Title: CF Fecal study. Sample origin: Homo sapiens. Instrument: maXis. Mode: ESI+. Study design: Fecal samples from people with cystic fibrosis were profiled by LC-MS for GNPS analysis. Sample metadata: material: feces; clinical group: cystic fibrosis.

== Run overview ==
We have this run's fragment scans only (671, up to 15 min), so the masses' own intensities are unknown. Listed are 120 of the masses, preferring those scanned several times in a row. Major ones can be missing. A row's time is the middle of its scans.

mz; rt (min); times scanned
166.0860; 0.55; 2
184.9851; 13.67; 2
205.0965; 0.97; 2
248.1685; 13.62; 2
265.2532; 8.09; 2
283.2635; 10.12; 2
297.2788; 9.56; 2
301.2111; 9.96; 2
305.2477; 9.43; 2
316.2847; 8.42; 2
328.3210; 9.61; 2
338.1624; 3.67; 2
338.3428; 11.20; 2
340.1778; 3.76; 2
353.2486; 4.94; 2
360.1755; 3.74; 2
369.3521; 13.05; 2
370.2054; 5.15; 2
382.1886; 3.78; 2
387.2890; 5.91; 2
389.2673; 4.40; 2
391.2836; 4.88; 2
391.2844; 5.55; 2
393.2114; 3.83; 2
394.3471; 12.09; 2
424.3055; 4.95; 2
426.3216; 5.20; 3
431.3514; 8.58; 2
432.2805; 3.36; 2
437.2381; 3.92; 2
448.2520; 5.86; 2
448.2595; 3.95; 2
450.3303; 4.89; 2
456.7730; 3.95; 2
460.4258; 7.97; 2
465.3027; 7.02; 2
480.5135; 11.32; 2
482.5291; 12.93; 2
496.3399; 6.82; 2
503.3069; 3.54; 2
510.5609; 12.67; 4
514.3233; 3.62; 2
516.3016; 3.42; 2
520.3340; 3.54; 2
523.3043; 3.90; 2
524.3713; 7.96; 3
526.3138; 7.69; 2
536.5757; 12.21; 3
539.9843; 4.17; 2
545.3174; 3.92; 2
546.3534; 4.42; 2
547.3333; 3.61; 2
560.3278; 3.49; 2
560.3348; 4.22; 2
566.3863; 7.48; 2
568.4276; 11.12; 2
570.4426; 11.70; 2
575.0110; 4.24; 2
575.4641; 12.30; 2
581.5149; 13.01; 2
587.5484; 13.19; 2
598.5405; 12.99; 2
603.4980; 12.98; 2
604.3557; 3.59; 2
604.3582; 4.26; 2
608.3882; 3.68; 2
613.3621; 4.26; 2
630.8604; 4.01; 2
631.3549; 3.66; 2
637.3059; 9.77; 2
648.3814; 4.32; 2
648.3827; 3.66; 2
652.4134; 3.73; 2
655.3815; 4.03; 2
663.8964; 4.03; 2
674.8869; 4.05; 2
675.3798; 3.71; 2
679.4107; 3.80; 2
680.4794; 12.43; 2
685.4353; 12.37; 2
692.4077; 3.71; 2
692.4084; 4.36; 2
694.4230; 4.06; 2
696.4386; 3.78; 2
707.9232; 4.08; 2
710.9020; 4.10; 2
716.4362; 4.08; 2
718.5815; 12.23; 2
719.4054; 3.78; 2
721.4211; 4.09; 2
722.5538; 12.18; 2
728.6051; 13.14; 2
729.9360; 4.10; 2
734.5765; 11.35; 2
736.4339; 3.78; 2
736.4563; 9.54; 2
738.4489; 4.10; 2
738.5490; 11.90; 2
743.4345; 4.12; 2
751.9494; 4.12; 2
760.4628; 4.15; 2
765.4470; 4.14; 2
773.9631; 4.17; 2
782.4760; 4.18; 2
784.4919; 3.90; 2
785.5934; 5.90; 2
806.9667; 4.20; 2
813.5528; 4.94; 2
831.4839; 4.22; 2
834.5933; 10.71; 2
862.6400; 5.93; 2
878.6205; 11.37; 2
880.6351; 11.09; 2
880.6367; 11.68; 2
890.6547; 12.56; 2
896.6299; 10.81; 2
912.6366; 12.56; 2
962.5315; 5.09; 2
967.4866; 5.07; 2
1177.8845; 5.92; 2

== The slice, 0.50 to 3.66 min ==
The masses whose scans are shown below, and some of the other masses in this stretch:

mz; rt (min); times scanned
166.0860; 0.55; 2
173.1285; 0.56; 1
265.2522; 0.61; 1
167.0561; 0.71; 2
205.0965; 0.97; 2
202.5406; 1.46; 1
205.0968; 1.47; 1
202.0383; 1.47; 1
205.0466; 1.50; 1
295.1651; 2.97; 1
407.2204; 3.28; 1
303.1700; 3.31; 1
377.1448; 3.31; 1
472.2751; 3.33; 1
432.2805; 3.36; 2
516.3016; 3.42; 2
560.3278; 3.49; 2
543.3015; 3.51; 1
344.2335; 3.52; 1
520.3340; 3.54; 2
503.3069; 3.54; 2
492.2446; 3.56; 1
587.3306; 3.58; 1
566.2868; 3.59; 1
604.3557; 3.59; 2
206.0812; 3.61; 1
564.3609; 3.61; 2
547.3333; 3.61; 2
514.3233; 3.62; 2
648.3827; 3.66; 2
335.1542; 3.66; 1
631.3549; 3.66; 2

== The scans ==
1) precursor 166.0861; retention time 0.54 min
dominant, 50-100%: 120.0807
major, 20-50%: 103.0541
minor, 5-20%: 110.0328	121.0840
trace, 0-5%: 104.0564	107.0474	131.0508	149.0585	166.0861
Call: [M+H]+ of C9H11NO2: Phenylalanine, NC(Cc1ccccc1)C(=O)O.
Structure candidates for C9H11NO2 [M+H]+, most likely first:
Phenylalanine, NC(Cc1ccccc1)C(=O)O, p=0.94
other, p=0.06
Peak formulas, by exact mass:
103.0541 = C8H7+ (loss of CH5NO2)
120.0807 = C8H10N+ phenylalanine immonium
166.0861 = C9H12NO2+ precursor

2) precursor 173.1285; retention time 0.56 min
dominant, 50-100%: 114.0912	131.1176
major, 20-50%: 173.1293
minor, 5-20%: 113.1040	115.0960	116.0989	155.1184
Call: Likely N-(4-acetamidobutyl)acetamide, CC(=O)NCCCCNC(C)=O (C8H16N2O2, [M+H]+). Likely class: Carboxylic acids and derivatives.
Structure candidates for C8H16N2O2 [M+H]+, most likely first:
N-(4-acetamidobutyl)acetamide, CC(=O)NCCCCNC(C)=O, p=0.77
other, p=0.23
Peak formulas, by exact mass:
114.0912 = C6H12NO+ (loss of C2H5NO)
131.1176 = C6H15N2O+ (loss of C2H2O)
155.1184 = C8H15N2O+ (loss of H2O)
173.1293 = C8H17N2O2+ precursor

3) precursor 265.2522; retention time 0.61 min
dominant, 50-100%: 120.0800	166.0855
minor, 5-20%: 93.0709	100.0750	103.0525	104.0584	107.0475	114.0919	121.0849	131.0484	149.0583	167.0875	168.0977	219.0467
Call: No formula scored well. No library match.

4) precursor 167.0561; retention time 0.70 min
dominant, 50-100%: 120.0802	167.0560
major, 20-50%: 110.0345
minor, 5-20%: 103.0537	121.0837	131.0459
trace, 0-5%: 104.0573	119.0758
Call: Composition C6H7N4O2+; not identified further.

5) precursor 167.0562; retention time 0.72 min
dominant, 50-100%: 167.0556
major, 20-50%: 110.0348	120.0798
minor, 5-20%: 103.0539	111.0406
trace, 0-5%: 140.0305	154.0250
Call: Likely 1-Methylxanthine, Cn1c(=O)[nH]c2nc[nH]c2c1=O (C6H6N4O2, [M+H]+).

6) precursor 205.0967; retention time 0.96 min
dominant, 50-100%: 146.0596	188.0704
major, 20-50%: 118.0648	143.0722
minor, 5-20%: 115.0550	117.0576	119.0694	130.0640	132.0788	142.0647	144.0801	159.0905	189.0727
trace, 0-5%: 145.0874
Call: Level 2: Tryptophan | C11H12N2O2 | [M+H]+ | NC(Cc1c[nH]c2ccccc12)C(=O)O No standard was run, so an isomer is possible.
Peak formulas, by exact mass:
117.0576 = C8H7N+•
118.0648 = C8H8N+ (loss of C3H5NO2)
130.0640 = C9H8N+ indolylmethyl (quinolinium)
142.0647 = C10H8N+ (loss of CH5NO2)
143.0722 = C10H9N+•
144.0801 = C10H10N+ (loss of CH3NO2)
146.0596 = C9H8NO+ (loss of C2H5NO)
159.0905 = C10H11N2+ tryptophan immonium
188.0704 = C11H10NO2+ (loss of NH3)

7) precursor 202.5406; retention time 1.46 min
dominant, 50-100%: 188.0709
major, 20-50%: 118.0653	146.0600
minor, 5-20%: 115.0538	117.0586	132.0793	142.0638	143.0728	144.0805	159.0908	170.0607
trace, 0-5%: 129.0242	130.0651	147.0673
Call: No formula scored well. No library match.

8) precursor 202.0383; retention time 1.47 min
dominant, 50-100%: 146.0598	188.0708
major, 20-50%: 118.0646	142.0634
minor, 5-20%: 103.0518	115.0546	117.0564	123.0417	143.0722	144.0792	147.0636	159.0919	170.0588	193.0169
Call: No formula scored well. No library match.

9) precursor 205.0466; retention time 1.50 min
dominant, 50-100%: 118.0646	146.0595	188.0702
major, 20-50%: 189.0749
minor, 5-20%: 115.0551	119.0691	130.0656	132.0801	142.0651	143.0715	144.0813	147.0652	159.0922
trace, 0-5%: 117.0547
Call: No formula scored well. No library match.

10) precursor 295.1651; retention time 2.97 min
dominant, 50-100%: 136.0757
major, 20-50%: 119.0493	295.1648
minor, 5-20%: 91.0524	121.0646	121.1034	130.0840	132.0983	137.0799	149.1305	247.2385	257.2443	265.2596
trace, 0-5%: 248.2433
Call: Ion C15H23N2O4+, likely [M+H]+ of C15H22N2O4; structure open. A better scan would help confirm this.
Structure candidates for C15H22N2O4 [M+H]+, most likely first:
H-Tyr-Leu-OH, CC(C)CC(NC(=O)C(N)Cc1ccc(O)cc1)C(=O)O, p=0.12
H-Tyr-Ile-OH, CCC(C)C(NC(=O)C(N)Cc1ccc(O)cc1)C(=O)O, p=0.10
CCCCC(NC(=O)C(N)Cc1ccc(O)cc1)C(=O)O, p=0.03
other, p=0.75
Peak formulas, by exact mass:
119.0493 = C8H7O+
121.0646 = C8H9O+
136.0757 = C8H10NO+
295.1648 = C15H23N2O4+ precursor

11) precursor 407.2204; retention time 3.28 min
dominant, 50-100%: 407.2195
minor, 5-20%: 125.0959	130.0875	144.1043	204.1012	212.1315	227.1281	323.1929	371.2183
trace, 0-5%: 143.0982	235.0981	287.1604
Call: Tentatively Verucerfont, CCC(Nc1cc(C)nc2c(-c3ccc(OC)cc3C)c(C)nn12)c1nc(C)no1 (C22H26N6O2, [M+H]+).

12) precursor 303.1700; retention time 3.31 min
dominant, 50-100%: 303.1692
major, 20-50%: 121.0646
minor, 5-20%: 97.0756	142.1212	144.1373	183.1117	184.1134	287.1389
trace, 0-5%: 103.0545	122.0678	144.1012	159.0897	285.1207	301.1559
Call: Ion C17H23N2O3+, likely [M+H]+ of C17H22N2O3; structure open.
Peak formulas, by exact mass:
97.0756 = C5H9N2+
103.0545 = C8H7+
121.0646 = C8H9O+
144.1012 = C7H14NO2+
144.1373 = C8H18NO+
183.1117 = C9H15N2O2+
287.1389 = C16H19N2O3+ (loss of CH4)
303.1692 = C17H23N2O3+ precursor

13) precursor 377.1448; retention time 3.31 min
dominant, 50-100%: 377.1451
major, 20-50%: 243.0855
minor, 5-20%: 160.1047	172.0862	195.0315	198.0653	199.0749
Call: Likely Riboflavin, Cc1cc2nc3c(=O)[nH]c(=O)nc-3n(CC(O)C(O)C(O)CO)c2cc1C (C17H20N4O6, [M+H]+).
Structure candidates for C17H20N4O6 [M+H]+, most likely first:
Riboflavin, Cc1cc2nc3c(=O)[nH]c(=O)nc-3n(CC(O)C(O)C(O)CO)c2cc1C, p=0.85
other, p=0.15
Peak formulas, by exact mass:
172.0862 = C10H10N3+
198.0653 = C11H8N3O+
199.0749 = C13H11O2+
243.0855 = C11H15O6+
377.1451 = C17H21N4O6+ precursor

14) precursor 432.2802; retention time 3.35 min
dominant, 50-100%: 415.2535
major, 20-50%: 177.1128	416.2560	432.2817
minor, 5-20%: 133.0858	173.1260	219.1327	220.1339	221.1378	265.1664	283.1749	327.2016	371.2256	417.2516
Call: Best ion formula, uncertain: C18H42NO10+. Another ion of the same compound would help confirm this.
Peak formulas, by exact mass:
133.0858 = C6H13O3+
220.1339 = C13H18NO2+
221.1378 = C10H21O5+
283.1749 = C12H27O7+
327.2016 = C14H31O8+
371.2256 = C16H35O9+ (loss of C2H7NO)
415.2535 = C18H39O10+ (loss of NH3)
432.2817 = C18H42NO10+ precursor

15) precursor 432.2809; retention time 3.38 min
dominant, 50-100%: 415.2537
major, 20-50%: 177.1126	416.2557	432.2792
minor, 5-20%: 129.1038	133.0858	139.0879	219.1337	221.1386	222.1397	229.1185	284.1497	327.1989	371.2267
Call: Likely Nonaethylene glycol, OCCOCCOCCOCCOCCOCCOCCOCCOCCO (C18H38O10, [M+NH4]+). Likely class: Organooxygen compounds.
Structure candidates for C18H38O10 [M+NH4]+, most likely first:
Nonaethylene glycol, OCCOCCOCCOCCOCCOCCOCCOCCOCCO, p=0.82
other, p=0.18
Peak formulas, by exact mass:
133.0858 = C6H13O3+
177.1126 = C8H17O4+
221.1386 = C10H21O5+
327.1989 = C14H31O8+
371.2267 = C16H35O9+ (loss of C2H7NO)
415.2537 = C18H39O10+ (loss of NH3)
432.2792 = C18H42NO10+ precursor

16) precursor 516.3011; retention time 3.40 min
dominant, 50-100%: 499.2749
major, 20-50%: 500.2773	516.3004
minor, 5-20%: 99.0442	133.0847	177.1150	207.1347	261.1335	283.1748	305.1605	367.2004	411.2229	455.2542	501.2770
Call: Ion C22H46NO12+, likely [M+NH4]+ of C22H42O12; structure open.
Structure candidates for C22H42O12 [M+NH4]+, most likely first:
OCCOCCOCCOCCOC1COC2C(OCCOCCOCCOCCO)COC12, p=0.46
O=C(CCCCC(=O)OCCOCCOCCOCCO)OCCOCCOCCOCCO, p=0.07
other, p=0.47
Peak formulas, by exact mass:
99.0442 = C5H7O2+
133.0847 = C6H13O3+
177.1150 = C11H15NO+•
261.1335 = C12H21O6+
283.1748 = C12H27O7+
411.2229 = C18H35O10+
499.2749 = C22H43O12+ (loss of NH3)
516.3004 = C22H46NO12+ precursor

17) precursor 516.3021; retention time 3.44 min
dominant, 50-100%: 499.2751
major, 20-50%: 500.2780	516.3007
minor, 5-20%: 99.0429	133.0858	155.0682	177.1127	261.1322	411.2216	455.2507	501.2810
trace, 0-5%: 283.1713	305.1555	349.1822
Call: Mass differences fit NH3 to 499.2751. Low-mass fragments fit 133.0858 C6H13O3+. No formula scored well. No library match.

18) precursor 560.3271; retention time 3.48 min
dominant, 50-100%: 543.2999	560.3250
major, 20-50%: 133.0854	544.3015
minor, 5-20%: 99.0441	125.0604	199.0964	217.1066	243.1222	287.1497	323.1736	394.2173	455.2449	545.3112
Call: Best ion formula, uncertain: C24H50NO13+.
Structure candidates for C24H46O13 [M+NH4]+, most likely first:
OCCOCCOCCOCCOCCOC1COC2C(OCCOCCOCCOCCO)COC12 (in silico), p=0.09
OCCOCCOCCOCCOCCOC=COC=COCCOCCOCCOCCOCCO (in silico), p=0.04
O=C(O)CCCCC(=O)OCCOCCOCCOCCOCCOCCOCCOCCOCCO, p=0.03
other, p=0.84
Peak formulas, by exact mass:
99.0441 = C5H7O2+
133.0854 = C6H13O3+
199.0964 = C10H15O4+
217.1066 = C10H17O5+
243.1222 = C12H19O5+
287.1497 = C14H23O6+
543.2999 = C24H47O13+ (loss of NH3)
560.3250 = C24H50NO13+ precursor

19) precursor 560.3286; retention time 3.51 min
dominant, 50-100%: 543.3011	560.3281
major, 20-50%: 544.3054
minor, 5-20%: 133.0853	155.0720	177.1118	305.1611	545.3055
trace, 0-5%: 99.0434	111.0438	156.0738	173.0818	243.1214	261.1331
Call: Best ion formula, uncertain: C24H50NO13+.
Structure candidates for C24H46O13 [M+NH4]+, most likely first:
OCCOCCOCCOCCOCCOC1COC2C(OCCOCCOCCOCCO)COC12 (in silico), p=0.09
OCCOCCOCCOCCOCCOC=COC=COCCOCCOCCOCCOCCO (in silico), p=0.04
O=C(O)CCCCC(=O)OCCOCCOCCOCCOCCOCCOCCOCCOCCO, p=0.03
other, p=0.84
Peak formulas, by exact mass:
99.0434 = C5H7O2+
111.0438 = C6H7O2+
133.0853 = C6H13O3+
177.1118 = C8H17O4+
243.1214 = C12H19O5+
261.1331 = C12H21O6+
543.3011 = C24H47O13+ (loss of NH3)
560.3281 = C24H50NO13+ precursor

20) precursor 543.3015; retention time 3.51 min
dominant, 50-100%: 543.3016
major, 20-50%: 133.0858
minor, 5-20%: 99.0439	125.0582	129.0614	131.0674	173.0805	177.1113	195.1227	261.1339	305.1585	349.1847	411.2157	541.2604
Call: Best ion formula, uncertain: C24H47O13+.
Structure candidates for C24H46O13 [M+H]+, most likely first:
O=C(O)CCCCC(=O)OCCOCCOCCOCCOCCOCCOCCOCCOCCO, p=0.12
O=C(CCCCC(=O)OCCOCCOCCOCCOCCO)OCCOCCOCCOCCO (in silico), p=0.07
other, p=0.81
Peak formulas, by exact mass:
99.0439 = C5H7O2+
133.0858 = C6H13O3+
173.0805 = C8H13O4+
177.1113 = C8H17O4+
195.1227 = C8H19O5+
261.1339 = C12H21O6+
305.1585 = C14H25O7+
349.1847 = C16H29O8+
543.3016 = C24H47O13+ precursor

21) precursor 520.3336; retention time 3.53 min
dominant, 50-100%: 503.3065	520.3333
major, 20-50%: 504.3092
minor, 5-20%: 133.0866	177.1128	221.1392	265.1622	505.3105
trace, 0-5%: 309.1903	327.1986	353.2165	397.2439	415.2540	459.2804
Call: Composition C22H50NO12+; not identified further. Another ion of the same compound would help confirm this.
Peak formulas, by exact mass:
133.0866 = C6H13O3+
415.2540 = C18H39O10+
503.3065 = C22H47O12+ (loss of NH3)
520.3333 = C22H50NO12+ precursor

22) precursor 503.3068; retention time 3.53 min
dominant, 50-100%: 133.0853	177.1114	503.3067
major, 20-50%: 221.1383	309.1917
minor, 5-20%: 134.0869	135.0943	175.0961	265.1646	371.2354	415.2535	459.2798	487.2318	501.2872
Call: Composition C22H47O12+; not identified further.
Peak formulas, by exact mass:
133.0853 = C6H13O3+
175.0961 = C8H15O4+
177.1114 = C8H17O4+
221.1383 = C10H21O5+
265.1646 = C12H25O6+
309.1917 = C14H29O7+
415.2535 = C18H39O10+ (loss of C4H8O2)
459.2798 = C20H43O11+ (loss of C2H4O)
503.3067 = C22H47O12+ precursor

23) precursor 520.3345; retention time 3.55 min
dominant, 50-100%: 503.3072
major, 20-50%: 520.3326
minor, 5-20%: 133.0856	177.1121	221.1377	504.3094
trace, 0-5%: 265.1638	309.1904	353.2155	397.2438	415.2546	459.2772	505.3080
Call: Likely undecaethylene glycol, OCCOCCOCCOCCOCCOCCOCCOCCOCCOCCOCCO (C22H46O12, [M+NH4]+).
Structure candidates for C22H46O12 [M+NH4]+, most likely first:
undecaethylene glycol, OCCOCCOCCOCCOCCOCCOCCOCCOCCOCCOCCO, p=0.84
other, p=0.16
Peak formulas, by exact mass:
133.0856 = C6H13O3+
177.1121 = C8H17O4+
221.1377 = C10H21O5+
265.1638 = C12H25O6+
459.2772 = C20H43O11+ (loss of C2H7NO)
503.3072 = C22H47O12+ (loss of NH3)
520.3326 = C22H50NO12+ precursor

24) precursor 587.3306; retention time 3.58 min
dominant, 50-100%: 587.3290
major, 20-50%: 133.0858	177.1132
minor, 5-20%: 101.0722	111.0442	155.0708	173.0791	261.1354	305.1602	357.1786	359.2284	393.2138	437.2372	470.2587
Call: Best ion formula, uncertain: C26H51O14+. Another ion of the same compound would help confirm this.

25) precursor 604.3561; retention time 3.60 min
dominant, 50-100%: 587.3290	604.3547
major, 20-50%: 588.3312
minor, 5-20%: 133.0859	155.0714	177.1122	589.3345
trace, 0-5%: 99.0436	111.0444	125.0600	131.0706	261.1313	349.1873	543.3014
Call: Ion C26H54NO14+, likely [M+NH4]+ of C26H50O14; structure open.
Peak formulas, by exact mass:
99.0436 = C5H7O2+
111.0444 = C6H7O2+
133.0859 = C6H13O3+
177.1122 = C8H17O4+
587.3290 = C26H51O14+ (loss of NH3)
604.3547 = C26H54NO14+ precursor

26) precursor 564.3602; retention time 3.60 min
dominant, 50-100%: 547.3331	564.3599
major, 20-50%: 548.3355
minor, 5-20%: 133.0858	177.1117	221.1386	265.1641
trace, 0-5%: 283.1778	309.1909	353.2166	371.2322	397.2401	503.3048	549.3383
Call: Likely dodecaethylene glycol, OCCOCCOCCOCCOCCOCCOCCOCCOCCOCCOCCOCCO (C24H50O13, [M+NH4]+).
Structure candidates for C24H50O13 [M+NH4]+, most likely first:
dodecaethylene glycol, OCCOCCOCCOCCOCCOCCOCCOCCOCCOCCOCCOCCO, p=0.81
other, p=0.19
Peak formulas, by exact mass:
133.0858 = C6H13O3+
177.1117 = C8H17O4+
221.1386 = C10H21O5+
265.1641 = C12H25O6+
547.3331 = C24H51O13+ (loss of NH3)
564.3599 = C24H54NO13+ precursor

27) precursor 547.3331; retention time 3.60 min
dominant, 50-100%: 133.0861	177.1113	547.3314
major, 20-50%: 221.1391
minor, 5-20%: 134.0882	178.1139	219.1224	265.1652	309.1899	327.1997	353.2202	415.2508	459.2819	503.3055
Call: Elutes with scan 26, and the two masses fit one molecule, C24H50O13, as [M+NH4]+ there and [M+H]+ here. Tentatively dodecaethylene glycol, OCCOCCOCCOCCOCCOCCOCCOCCOCCOCCOCCOCCO (C24H50O13, [M+H]+).
Structure candidates for C24H50O13 [M+H]+, most likely first:
dodecaethylene glycol, OCCOCCOCCOCCOCCOCCOCCOCCOCCOCCOCCOCCO, p=0.68
other, p=0.32
Peak formulas, by exact mass:
133.0861 = C6H13O3+
177.1113 = C8H17O4+
219.1224 = C10H19O5+
265.1652 = C12H25O6+
309.1899 = C14H29O7+
327.1997 = C14H31O8+
415.2508 = C18H39O10+
503.3055 = C22H47O12+ (loss of C2H4O)
547.3314 = C24H51O13+ precursor

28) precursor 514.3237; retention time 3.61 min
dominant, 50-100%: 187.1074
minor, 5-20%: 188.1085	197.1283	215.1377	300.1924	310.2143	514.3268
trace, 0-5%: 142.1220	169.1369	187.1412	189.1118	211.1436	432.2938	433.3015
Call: Ion C24H44N5O7+, likely [M+H]+ of C24H43N5O7; structure open.
Peak formulas, by exact mass:
187.1074 = C8H15N2O3+
197.1283 = C10H17N2O2+
215.1377 = C10H19N2O3+
310.2143 = C21H28NO+
514.3268 = C24H44N5O7+ precursor

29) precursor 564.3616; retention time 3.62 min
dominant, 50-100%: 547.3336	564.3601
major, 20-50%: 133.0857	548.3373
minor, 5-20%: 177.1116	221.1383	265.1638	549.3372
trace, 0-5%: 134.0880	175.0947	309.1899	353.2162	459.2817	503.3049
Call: Likely dodecaethylene glycol, OCCOCCOCCOCCOCCOCCOCCOCCOCCOCCOCCOCCO (C24H50O13, [M+NH4]+).
Structure candidates for C24H50O13 [M+NH4]+, most likely first:
dodecaethylene glycol, OCCOCCOCCOCCOCCOCCOCCOCCOCCOCCOCCOCCO, p=0.81
other, p=0.19
Peak formulas, by exact mass:
133.0857 = C6H13O3+
177.1116 = C8H17O4+
221.1383 = C10H21O5+
265.1638 = C12H25O6+
547.3336 = C24H51O13+ (loss of NH3)
564.3601 = C24H54NO13+ precursor

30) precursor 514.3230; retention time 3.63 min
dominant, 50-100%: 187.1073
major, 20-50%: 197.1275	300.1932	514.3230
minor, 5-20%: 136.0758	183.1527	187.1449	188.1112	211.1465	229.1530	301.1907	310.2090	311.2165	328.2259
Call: Ion C24H44N5O7+, likely [M+H]+ of C24H43N5O7; structure open.
Peak formulas, by exact mass:
136.0758 = C8H10NO+
187.1073 = C8H15N2O3+
197.1275 = C10H17N2O2+
211.1465 = C16H19+
311.2165 = C13H31N2O6+
328.2259 = C21H30NO2+
514.3230 = C24H44N5O7+ precursor

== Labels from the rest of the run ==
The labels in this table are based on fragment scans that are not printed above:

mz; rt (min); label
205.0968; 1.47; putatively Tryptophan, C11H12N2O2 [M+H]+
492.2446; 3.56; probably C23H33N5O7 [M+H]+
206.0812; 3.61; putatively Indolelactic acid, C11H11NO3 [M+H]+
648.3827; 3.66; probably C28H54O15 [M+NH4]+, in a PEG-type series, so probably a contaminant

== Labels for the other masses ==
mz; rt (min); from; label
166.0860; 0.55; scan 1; Phenylalanine, C9H11NO2 [M+H]+
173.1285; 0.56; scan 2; likely N-(4-acetamidobutyl)acetamide, C8H16N2O2 [M+H]+
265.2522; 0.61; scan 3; no label
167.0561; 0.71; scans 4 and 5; likely 1-Methylxanthine, C6H6N4O2 [M+H]+
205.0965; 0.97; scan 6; putatively Tryptophan, C11H12N2O2 [M+H]+
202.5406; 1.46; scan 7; no label
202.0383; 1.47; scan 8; no label
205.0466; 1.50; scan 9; no label
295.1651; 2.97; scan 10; probably C15H22N2O4 [M+H]+
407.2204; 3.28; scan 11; tentatively Verucerfont, C22H26N6O2 [M+H]+
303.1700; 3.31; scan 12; probably C17H22N2O3 [M+H]+
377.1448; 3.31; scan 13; likely Riboflavin, C17H20N4O6 [M+H]+
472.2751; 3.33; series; probably a PEG-type polymer or detergent, in a series 44.026 Da apart in neutral mass
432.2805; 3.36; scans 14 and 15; likely Nonaethylene glycol, C18H38O10 [M+NH4]+, usually a lab contaminant
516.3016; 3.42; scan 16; probably C22H42O12 [M+NH4]+, in a PEG-type series, so probably a contaminant
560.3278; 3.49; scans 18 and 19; tentatively C24H50NO13+, in a PEG-type series, so probably a contaminant
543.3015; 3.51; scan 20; tentatively C24H47O13+
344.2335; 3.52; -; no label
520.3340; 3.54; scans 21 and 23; likely undecaethylene glycol, C22H46O12 [M+NH4]+, usually a lab contaminant
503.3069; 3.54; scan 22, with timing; probably [M+H]+ of the molecule that gives 520.3340 (likely undecaethylene glycol), usually a lab contaminant
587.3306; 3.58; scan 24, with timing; probably [M+H]+ of the molecule that gives 604.3557 (C26H50O14), in a PEG-type series, so probably a contaminant
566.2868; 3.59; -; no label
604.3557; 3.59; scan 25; probably C26H50O14 [M+NH4]+, in a PEG-type series, so probably a contaminant
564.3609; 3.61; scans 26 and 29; likely dodecaethylene glycol, C24H50O13 [M+NH4]+, usually a lab contaminant
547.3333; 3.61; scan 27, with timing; probably [M+H]+ of the molecule that gives 564.3609 (likely dodecaethylene glycol), usually a lab contaminant
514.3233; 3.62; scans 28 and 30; probably C24H43N5O7 [M+H]+
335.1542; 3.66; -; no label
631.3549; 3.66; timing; probably [M+H]+ of the molecule that gives 648.3827 (C28H54O15), in a PEG-type series, so probably a contaminant

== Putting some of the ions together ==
- At 3.54 min, 2 masses probably come from one molecule, likely undecaethylene glycol (C22H46O12), usually a lab contaminant: 520.3340 [M+NH4]+ and 503.3069 [M+H]+.
- At 3.59 min, 2 masses probably come from one molecule, C26H50O14, in a PEG-type series, so probably a contaminant: 604.3557 [M+NH4]+ and 587.3306 [M+H]+.
- At 3.61 min, 2 masses probably come from one molecule, likely dodecaethylene glycol (C24H50O13), usually a lab contaminant: 564.3609 [M+NH4]+ and 547.3333 [M+H]+.
- At 3.66 min, 2 masses probably come from one molecule, C28H54O15, in a PEG-type series, so probably a contaminant: 648.3827 [M+NH4]+ and 631.3549 [M+H]+.